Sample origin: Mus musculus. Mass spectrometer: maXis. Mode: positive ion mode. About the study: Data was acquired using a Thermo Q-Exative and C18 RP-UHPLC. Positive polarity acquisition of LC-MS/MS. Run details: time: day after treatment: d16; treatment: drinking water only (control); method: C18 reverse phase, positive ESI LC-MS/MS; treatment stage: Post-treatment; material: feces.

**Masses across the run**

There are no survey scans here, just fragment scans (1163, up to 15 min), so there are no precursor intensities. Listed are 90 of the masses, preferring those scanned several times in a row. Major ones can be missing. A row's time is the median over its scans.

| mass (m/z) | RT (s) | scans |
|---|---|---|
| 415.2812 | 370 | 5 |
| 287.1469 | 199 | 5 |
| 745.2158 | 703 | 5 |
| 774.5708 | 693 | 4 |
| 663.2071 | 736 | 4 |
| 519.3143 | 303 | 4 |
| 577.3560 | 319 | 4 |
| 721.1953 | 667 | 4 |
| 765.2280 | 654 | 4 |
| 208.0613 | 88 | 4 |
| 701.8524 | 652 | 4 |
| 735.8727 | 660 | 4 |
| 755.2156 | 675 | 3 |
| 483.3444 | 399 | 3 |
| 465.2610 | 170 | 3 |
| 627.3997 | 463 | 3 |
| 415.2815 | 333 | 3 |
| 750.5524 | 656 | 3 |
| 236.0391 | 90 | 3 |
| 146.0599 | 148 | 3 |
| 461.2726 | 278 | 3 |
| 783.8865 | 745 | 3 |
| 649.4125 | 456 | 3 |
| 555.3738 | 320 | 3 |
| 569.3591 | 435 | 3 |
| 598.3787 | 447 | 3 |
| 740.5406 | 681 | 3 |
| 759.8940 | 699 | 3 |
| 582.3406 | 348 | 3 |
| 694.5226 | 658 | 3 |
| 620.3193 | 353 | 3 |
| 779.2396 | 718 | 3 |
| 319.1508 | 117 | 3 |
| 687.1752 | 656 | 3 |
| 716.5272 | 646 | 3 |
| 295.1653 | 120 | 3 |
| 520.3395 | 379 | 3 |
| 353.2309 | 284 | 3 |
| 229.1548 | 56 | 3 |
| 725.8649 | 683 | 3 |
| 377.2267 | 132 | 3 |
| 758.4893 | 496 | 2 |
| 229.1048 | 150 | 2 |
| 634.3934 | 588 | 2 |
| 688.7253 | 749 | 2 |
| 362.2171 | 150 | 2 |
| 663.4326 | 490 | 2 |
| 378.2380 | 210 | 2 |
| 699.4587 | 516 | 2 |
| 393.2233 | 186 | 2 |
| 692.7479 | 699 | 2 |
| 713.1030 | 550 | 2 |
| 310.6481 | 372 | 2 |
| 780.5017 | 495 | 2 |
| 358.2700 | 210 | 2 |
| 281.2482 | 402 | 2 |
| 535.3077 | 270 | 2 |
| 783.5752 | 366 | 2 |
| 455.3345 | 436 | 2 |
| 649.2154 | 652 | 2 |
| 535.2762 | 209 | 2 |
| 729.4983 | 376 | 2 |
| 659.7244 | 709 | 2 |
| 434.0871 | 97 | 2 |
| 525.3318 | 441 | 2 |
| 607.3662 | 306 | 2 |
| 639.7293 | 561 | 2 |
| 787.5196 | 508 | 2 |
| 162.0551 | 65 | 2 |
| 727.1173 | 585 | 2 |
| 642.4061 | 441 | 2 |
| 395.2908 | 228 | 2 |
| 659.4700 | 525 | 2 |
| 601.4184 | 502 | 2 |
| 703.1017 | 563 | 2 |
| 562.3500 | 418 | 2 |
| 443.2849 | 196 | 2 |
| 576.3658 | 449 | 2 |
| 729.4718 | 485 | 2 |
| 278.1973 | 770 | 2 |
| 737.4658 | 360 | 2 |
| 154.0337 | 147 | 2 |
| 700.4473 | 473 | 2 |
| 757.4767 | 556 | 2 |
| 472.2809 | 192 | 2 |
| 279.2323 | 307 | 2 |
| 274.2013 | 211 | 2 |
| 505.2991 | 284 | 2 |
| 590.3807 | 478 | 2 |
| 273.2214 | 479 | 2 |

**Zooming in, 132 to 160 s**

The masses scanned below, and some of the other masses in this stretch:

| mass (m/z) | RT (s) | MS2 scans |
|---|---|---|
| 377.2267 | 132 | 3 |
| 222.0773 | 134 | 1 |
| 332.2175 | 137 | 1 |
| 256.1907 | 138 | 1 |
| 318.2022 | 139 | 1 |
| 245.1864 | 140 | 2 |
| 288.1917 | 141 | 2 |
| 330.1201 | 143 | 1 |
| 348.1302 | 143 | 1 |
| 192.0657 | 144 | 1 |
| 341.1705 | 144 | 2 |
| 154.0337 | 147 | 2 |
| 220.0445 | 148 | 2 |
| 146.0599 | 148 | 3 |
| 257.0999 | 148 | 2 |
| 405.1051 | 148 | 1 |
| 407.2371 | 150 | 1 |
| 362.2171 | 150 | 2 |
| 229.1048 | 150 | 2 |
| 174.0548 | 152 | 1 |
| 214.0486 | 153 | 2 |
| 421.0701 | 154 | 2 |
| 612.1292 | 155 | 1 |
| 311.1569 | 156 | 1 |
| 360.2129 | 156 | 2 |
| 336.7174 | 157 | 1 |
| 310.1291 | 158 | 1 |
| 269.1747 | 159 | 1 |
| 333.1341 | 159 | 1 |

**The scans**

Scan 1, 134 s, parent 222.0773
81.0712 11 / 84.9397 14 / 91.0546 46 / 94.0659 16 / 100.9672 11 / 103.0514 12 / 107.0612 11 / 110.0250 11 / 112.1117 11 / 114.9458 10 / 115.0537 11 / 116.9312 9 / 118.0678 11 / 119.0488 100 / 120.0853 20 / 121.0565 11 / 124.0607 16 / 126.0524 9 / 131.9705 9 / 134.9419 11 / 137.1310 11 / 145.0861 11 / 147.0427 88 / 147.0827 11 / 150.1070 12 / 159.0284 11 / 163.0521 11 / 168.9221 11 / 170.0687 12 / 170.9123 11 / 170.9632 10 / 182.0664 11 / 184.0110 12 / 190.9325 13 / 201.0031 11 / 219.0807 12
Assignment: Tentative composition C11H12NO4+.

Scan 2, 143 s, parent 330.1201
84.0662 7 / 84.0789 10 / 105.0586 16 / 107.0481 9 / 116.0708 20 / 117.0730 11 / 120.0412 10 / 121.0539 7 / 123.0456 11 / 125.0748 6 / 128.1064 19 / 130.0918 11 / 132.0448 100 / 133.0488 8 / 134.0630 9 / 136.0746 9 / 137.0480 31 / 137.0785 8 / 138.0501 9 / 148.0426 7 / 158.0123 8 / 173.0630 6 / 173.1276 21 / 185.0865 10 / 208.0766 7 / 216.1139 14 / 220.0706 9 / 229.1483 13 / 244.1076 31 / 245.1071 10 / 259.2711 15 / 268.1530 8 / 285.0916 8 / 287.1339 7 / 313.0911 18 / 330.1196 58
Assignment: Tentative composition C15H16N5O4+. This scan alone may not settle the call.
Fragment ions:
330.1196: C15H16N5O4+ precursor
313.0911: C15H13N4O4+ loss of NH3
244.1076: C13H14N3O2+ loss of C2H2N2O2
220.0706: C10H10N3O3+
216.1139: C12H14N3O+
132.0448: C8H6NO+
116.0708: C5H10NO2+

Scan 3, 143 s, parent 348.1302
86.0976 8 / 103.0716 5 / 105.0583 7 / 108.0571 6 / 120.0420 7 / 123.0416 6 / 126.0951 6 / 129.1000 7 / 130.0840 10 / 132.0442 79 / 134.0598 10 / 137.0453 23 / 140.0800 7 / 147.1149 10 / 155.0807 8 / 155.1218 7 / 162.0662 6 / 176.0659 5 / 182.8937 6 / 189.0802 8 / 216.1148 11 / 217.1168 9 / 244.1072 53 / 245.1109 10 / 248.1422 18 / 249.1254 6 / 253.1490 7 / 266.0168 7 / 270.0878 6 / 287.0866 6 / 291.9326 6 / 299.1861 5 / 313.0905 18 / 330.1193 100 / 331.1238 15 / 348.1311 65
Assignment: Mass differences fit H2O to 330.1193. By mass alone: 86.0976 C5H12N+.

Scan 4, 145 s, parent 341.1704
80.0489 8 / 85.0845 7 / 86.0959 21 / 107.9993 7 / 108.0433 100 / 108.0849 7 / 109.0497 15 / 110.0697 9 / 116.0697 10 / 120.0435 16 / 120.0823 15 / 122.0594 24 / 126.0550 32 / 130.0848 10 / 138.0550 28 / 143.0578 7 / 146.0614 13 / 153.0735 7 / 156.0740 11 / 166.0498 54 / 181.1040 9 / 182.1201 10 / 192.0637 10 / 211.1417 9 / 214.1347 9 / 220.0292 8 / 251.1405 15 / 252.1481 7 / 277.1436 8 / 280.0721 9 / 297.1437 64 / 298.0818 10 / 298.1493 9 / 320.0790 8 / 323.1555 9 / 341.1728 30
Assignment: Tentative composition C16H25N2O6+.
Ranked candidates for C16H24N2O6 [M+H]+:
CCCCC(=O)C(C(OCC)n1ccc(C)c1C(=O)OC)[N+](=O)[O-] 0.14
not listed 0.86
Fragment ions:
341.1728: C16H25N2O6+ precursor
297.1437: C14H21N2O5+ loss of C2H4O
251.1405: C13H19N2O3+ loss of C3H6O3
166.0498: C8H8NO3+
138.0550: C7H8NO2+
126.0550: C6H8NO2+
122.0594: C7H8NO+
120.0435: C7H6NO+
116.0697: C5H10NO2+
109.0497: C3H9O4+
108.0433: C6H6NO+
86.0959: C5H12N+
80.0489: C5H6N+

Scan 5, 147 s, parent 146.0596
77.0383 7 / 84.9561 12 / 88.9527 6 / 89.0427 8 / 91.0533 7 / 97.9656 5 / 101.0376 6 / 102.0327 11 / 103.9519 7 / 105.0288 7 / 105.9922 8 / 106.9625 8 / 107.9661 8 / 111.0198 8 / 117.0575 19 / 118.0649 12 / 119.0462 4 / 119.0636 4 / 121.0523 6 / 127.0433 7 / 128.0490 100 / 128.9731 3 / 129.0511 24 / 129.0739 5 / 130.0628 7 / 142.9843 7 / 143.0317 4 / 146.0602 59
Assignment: The ion is C9H8NO+. This scan alone may not settle the call.
Fragment ions:
146.0602: C9H8NO+ precursor
128.0490: C9H6N+ loss of H2O
118.0649: C8H8N+ loss of CO
102.0327: C7H4N+ loss of C2H4O
101.0376: C8H5+ loss of CH3NO
91.0533: C7H7+ loss of C2HNO
77.0383: C6H5+ loss of C3H3NO

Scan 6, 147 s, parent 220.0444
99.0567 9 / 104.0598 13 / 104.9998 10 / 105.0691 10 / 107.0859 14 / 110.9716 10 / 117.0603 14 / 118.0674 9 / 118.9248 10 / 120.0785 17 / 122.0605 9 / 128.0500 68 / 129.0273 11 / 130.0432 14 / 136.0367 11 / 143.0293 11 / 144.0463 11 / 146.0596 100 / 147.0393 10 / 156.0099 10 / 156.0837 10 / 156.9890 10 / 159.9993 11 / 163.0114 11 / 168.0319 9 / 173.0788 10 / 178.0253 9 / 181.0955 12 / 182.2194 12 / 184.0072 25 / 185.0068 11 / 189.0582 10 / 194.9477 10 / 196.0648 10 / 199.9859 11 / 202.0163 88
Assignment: Tentative composition C11H10NO2S+. This scan alone may not settle the call. Some main peaks are unassigned, so the spectrum may be mixed.

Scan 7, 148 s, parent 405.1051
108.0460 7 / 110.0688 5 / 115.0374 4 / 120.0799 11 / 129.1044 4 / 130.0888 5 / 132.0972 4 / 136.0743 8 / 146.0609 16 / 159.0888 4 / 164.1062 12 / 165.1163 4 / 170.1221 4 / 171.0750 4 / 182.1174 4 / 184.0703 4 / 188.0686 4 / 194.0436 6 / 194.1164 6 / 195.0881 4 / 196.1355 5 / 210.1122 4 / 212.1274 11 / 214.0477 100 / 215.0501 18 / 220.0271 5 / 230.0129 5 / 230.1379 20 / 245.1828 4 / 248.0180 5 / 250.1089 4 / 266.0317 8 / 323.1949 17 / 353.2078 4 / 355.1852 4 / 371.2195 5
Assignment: [2M+Na]+ of C10H9NO3, probably (2-oxo-2,3-dihydro-1H-indol-3-yl)acetic acid, O=C(O)CC1C(O)=Nc2ccccc21. Another ion of the same compound would help confirm this.
Fragment ions:
214.0477: C10H9NNaO3+
195.0881: C11H12N2Na+
164.1062: C10H14NO+
146.0609: C9H8NO+
120.0799: C8H10N+

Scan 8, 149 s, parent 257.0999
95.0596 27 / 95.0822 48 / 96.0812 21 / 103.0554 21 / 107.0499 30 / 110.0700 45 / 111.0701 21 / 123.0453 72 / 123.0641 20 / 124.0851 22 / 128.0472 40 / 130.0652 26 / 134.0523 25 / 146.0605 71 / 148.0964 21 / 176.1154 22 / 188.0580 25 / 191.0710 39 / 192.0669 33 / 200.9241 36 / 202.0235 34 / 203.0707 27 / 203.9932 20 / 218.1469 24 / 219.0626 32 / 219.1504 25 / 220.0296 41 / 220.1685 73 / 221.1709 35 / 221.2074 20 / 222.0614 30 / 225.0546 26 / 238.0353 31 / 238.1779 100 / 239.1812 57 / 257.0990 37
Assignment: Mass differences fit H2O + NH3 to 222.0614. By mass alone: 148.0964 C6H14NO3+, 130.0652 C9H8N+, 107.0499 C7H7O+, 103.0554 C8H7+, 96.0812 C6H10N+. Commonly read as 130.0652 (indole methylene), though other structures fit.

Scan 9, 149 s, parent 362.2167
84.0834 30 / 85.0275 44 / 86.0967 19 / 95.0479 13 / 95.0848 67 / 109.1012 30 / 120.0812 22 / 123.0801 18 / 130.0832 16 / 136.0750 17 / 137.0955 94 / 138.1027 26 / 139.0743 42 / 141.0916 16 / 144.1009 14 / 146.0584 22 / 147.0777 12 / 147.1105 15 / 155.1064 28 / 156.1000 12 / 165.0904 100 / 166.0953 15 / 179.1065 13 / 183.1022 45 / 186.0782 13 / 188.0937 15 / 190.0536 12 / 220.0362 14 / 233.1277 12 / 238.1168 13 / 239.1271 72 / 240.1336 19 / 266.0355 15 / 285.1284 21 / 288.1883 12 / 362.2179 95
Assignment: Likely the lipid CAR 10:1;O3 (C17H31NO7, [M+H]+).
Fragment ions:
362.2179: C17H32NO7+ precursor
183.1022: C10H15O3+
179.1065: C11H15O2+
165.0904: C10H13O2+
155.1064: C9H15O2+
144.1009: C7H14NO2+
141.0916: C8H13O2+
139.0743: C8H11O2+
137.0955: C9H13O+
136.0750: C8H10NO+
123.0801: C8H11O+
120.0812: C8H10N+
109.1012: C8H13+
95.0848: C7H11+
95.0479: C6H7O+
86.0967: C5H12N+
85.0275: C4H5O2+

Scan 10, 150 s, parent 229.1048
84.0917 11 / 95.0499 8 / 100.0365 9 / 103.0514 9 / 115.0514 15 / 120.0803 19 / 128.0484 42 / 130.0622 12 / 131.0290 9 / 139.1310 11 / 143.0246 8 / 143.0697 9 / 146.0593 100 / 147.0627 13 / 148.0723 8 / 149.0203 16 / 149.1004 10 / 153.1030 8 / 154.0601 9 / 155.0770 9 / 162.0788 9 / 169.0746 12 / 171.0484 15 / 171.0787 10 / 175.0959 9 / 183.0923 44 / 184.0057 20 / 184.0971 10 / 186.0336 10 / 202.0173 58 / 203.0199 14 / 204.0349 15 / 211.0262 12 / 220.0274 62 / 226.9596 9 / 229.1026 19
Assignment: By mass alone: 153.1030 C8H13N2O+.

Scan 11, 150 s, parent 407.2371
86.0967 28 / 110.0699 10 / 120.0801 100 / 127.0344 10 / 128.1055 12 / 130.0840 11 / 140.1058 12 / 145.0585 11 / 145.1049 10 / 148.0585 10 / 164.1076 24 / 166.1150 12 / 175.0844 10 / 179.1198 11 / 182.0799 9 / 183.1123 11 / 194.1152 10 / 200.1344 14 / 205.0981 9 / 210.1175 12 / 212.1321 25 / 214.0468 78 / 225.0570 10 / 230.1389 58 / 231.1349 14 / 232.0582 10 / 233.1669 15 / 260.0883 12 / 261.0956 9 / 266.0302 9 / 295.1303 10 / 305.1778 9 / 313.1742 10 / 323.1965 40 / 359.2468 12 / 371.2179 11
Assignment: Tentative composition C18H35N2O8+. The call may need more than this one scan.
Fragment ions:
371.2179: C18H31N2O6+ loss of 2 H2O
323.1965: C17H27N2O4+
313.1742: C15H25N2O5+
261.0956: C11H17O7+
231.1349: C10H19N2O4+
230.1389: C11H20NO4+
205.0981: C11H13N2O2+
183.1123: C9H15N2O2+
182.0799: C9H12NO3+
164.1076: C10H14NO+
140.1058: C8H14NO+
120.0801: C8H10N+
86.0967: C5H12N+

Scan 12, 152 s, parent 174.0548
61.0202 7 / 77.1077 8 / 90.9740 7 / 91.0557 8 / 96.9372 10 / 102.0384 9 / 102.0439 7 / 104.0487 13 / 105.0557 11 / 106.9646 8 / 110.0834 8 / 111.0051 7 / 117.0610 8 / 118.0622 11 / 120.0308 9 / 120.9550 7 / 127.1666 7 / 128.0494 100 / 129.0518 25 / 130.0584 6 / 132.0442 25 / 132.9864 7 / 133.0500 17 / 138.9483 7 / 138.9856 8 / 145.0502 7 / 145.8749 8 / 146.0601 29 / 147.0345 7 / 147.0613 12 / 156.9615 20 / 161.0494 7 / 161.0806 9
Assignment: Comes out with scan 7, and the two masses fit one molecule, C10H9NO3, as [2M+Na]+ there and [M+H-H2O]+ here. That would make the ion C10H8NO2+.
Ranked candidates for C10H7NO2 [M+H]+:
1-Nitroso-2-naphthol, O=Nc1c(O)ccc2ccccc12 0.10
2-quinolinecarboxylic acid, O=C(O)c1ccc2ccccc2n1 0.05
Quinoline-3-carboxylic acid, O=C(O)c1cnc2ccccc2c1 0.04
not listed 0.81
Fragment ions:
146.0601: C9H8NO+ loss of CO
132.0442: C8H6NO+ loss of C2H2O
128.0494: C9H6N+ loss of CH2O2
104.0487: C7H6N+ loss of C3H2O2

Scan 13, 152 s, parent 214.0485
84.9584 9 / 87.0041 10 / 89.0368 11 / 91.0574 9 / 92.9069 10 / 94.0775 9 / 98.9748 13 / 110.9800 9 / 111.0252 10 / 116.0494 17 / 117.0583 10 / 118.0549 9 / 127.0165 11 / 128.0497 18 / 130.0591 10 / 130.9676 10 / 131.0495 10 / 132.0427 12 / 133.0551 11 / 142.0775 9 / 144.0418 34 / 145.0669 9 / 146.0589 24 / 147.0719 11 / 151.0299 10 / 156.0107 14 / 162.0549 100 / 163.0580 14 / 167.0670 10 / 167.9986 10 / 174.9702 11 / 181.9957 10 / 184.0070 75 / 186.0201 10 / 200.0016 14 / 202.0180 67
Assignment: Appears at about the same time as scan 7, and together they fit one molecule, C10H9NO3, as [2M+Na]+ there and [M+Na]+ here. Going by this scan only: By mass alone: 128.0497 C9H6N+, 116.0494 C8H6N+.

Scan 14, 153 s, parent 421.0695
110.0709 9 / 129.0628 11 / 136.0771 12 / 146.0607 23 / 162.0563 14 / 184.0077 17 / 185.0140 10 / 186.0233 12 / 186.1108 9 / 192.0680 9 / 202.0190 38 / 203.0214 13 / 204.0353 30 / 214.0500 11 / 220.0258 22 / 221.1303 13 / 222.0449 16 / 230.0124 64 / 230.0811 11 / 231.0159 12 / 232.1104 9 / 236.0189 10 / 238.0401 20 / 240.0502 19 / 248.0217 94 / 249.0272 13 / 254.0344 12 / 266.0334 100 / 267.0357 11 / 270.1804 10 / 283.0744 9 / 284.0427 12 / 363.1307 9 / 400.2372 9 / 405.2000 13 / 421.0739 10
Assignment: Ranked ion formulas (unconfirmed): C18H17N2O8S+, score 0.26.

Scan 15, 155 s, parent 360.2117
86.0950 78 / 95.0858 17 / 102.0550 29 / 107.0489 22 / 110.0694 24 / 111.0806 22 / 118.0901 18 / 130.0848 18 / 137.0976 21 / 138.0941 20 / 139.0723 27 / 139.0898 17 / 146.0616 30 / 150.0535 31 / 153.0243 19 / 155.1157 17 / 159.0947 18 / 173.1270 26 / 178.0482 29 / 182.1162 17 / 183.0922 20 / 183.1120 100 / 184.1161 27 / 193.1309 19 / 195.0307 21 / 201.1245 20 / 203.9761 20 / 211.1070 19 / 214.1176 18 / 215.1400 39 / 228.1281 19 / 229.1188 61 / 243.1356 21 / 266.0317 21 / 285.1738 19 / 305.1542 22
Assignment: Likely formula C16H29N3O6 ([M+H]+, ion C16H30N3O6+). This scan alone may not settle the call.
Fragment ions:
243.1356: C11H19N2O4+
229.1188: C10H17N2O4+
215.1400: C10H19N2O3+
214.1176: C9H16N3O3+
211.1070: C10H15N2O3+
201.1245: C9H17N2O3+
183.1120: C9H15N2O2+
183.0922: C12H11N2+
182.1162: C10H16NO2+
173.1270: C8H17N2O2+
139.0723: C3H11N2O4+
111.0806: C7H11O+
107.0489: C7H7O+
102.0550: C4H8NO2+
95.0858: C7H11+

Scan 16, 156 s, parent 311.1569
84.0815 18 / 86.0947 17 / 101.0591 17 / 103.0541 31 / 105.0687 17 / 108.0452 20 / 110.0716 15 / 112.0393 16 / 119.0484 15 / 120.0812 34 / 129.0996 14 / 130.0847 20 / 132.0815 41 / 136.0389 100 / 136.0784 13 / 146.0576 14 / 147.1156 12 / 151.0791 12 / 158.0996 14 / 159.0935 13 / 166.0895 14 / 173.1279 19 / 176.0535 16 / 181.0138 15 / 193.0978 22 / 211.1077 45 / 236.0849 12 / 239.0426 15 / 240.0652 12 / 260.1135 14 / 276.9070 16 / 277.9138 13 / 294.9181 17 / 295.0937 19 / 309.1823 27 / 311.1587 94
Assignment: Ranked ion formulas (unconfirmed): C13H24N2NaO5+, score 0.09. By mass alone: 132.0815 C9H10N+, 120.0812 C8H10N+, 112.0393 C5H6NO2+, 108.0452 C6H6NO+, 103.0541 C8H7+, 84.0815 C5H10N+. Commonly read as 120.0812 (phenylalanine immonium), 84.0815 (lysine or pipecolate immonium), though other structures fit.

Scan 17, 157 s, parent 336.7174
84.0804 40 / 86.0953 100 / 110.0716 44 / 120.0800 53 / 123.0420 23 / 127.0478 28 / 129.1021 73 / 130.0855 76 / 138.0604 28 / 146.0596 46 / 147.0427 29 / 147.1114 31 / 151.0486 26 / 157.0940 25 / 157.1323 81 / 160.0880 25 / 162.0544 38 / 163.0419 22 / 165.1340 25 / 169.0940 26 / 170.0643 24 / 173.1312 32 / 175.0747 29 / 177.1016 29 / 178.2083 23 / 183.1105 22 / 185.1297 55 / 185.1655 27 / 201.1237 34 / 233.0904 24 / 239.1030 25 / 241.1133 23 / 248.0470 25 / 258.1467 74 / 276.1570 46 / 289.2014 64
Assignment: By mass alone: 86.0953 C5H12N+, 84.0804 C5H10N+. Commonly read as 86.0953 (leucine or isoleucine immonium), 84.0804 (lysine or pipecolate immonium), though other structures fit.

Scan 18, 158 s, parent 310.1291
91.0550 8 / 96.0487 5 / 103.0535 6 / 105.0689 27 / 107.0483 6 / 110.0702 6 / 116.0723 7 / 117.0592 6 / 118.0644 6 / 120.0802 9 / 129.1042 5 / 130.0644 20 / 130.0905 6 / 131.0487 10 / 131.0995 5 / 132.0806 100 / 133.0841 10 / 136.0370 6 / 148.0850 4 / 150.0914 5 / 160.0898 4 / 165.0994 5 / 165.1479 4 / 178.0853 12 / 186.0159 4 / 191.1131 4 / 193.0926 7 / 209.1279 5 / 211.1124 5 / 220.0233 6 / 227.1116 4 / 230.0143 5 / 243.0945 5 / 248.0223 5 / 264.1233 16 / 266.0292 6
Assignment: Likely formula C15H19NO6 ([M+H]+, ion C15H20NO6+). This scan alone may not settle the call.
Fragment ions:
264.1233: C14H18NO4+ loss of CH2O2
178.0853: C10H12NO2+
150.0914: C9H12NO+
132.0806: C9H10N+
131.0487: C9H7O+
130.0644: C9H8N+
120.0802: C8H10N+
118.0644: C8H8N+
107.0483: C7H7O+
105.0689: C8H9+
103.0535: C8H7+
91.0550: C7H7+

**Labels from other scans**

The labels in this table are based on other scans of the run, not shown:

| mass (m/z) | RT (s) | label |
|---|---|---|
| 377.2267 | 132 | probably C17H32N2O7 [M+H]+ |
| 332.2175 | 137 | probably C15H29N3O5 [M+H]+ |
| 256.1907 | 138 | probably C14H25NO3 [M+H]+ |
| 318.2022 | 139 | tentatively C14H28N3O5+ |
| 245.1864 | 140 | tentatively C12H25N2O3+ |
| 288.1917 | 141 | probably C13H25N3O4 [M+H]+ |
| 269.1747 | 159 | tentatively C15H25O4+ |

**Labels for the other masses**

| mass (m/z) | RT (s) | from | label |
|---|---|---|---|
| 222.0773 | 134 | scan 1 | tentatively C11H12NO4+ |
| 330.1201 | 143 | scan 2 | tentatively C15H16N5O4+ |
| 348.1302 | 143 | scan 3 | unassigned |
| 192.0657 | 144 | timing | probably [M+H]+ of the molecule that gives 405.1051 (likely (2-oxo-2,3-dihydro-1H-indol-3-yl)acetic acid) |
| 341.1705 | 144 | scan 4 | tentatively C16H25N2O6+ |
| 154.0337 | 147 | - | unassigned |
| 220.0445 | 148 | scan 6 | tentatively C11H10NO2S+ (the spectrum may be mixed) |
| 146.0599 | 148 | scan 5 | probably C9H8NO+ |
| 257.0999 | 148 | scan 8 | unassigned |
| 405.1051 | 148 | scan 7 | likely (2-oxo-2,3-dihydro-1H-indol-3-yl)acetic acid, C10H9NO3 [2M+Na]+ |
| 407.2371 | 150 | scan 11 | tentatively C18H35N2O8+ |
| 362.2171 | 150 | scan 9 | likely CAR 10:1;O3, C17H31NO7 [M+H]+ |
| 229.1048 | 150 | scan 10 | unassigned |
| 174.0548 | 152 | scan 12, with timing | probably [M+H-H2O]+ of the molecule that gives 405.1051 (likely (2-oxo-2,3-dihydro-1H-indol-3-yl)acetic acid) |
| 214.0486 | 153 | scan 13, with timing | probably [M+Na]+ of the molecule that gives 405.1051 (likely (2-oxo-2,3-dihydro-1H-indol-3-yl)acetic acid) |
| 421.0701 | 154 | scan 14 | unassigned |
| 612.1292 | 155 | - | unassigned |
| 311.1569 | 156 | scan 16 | unassigned |
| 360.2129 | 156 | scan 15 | probably C16H29N3O6 [M+H]+ |
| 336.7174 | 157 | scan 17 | unassigned |
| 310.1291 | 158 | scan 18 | probably C15H19NO6 [M+H]+ |
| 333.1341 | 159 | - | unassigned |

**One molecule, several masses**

- At 148 s, 4 masses probably come from one molecule, likely (2-oxo-2,3-dihydro-1H-indol-3-yl)acetic acid (C10H9NO3): 405.1051 [2M+Na]+, 192.0657 [M+H]+, 214.0486 [M+Na]+ and 174.0548 [M+H-H2O]+.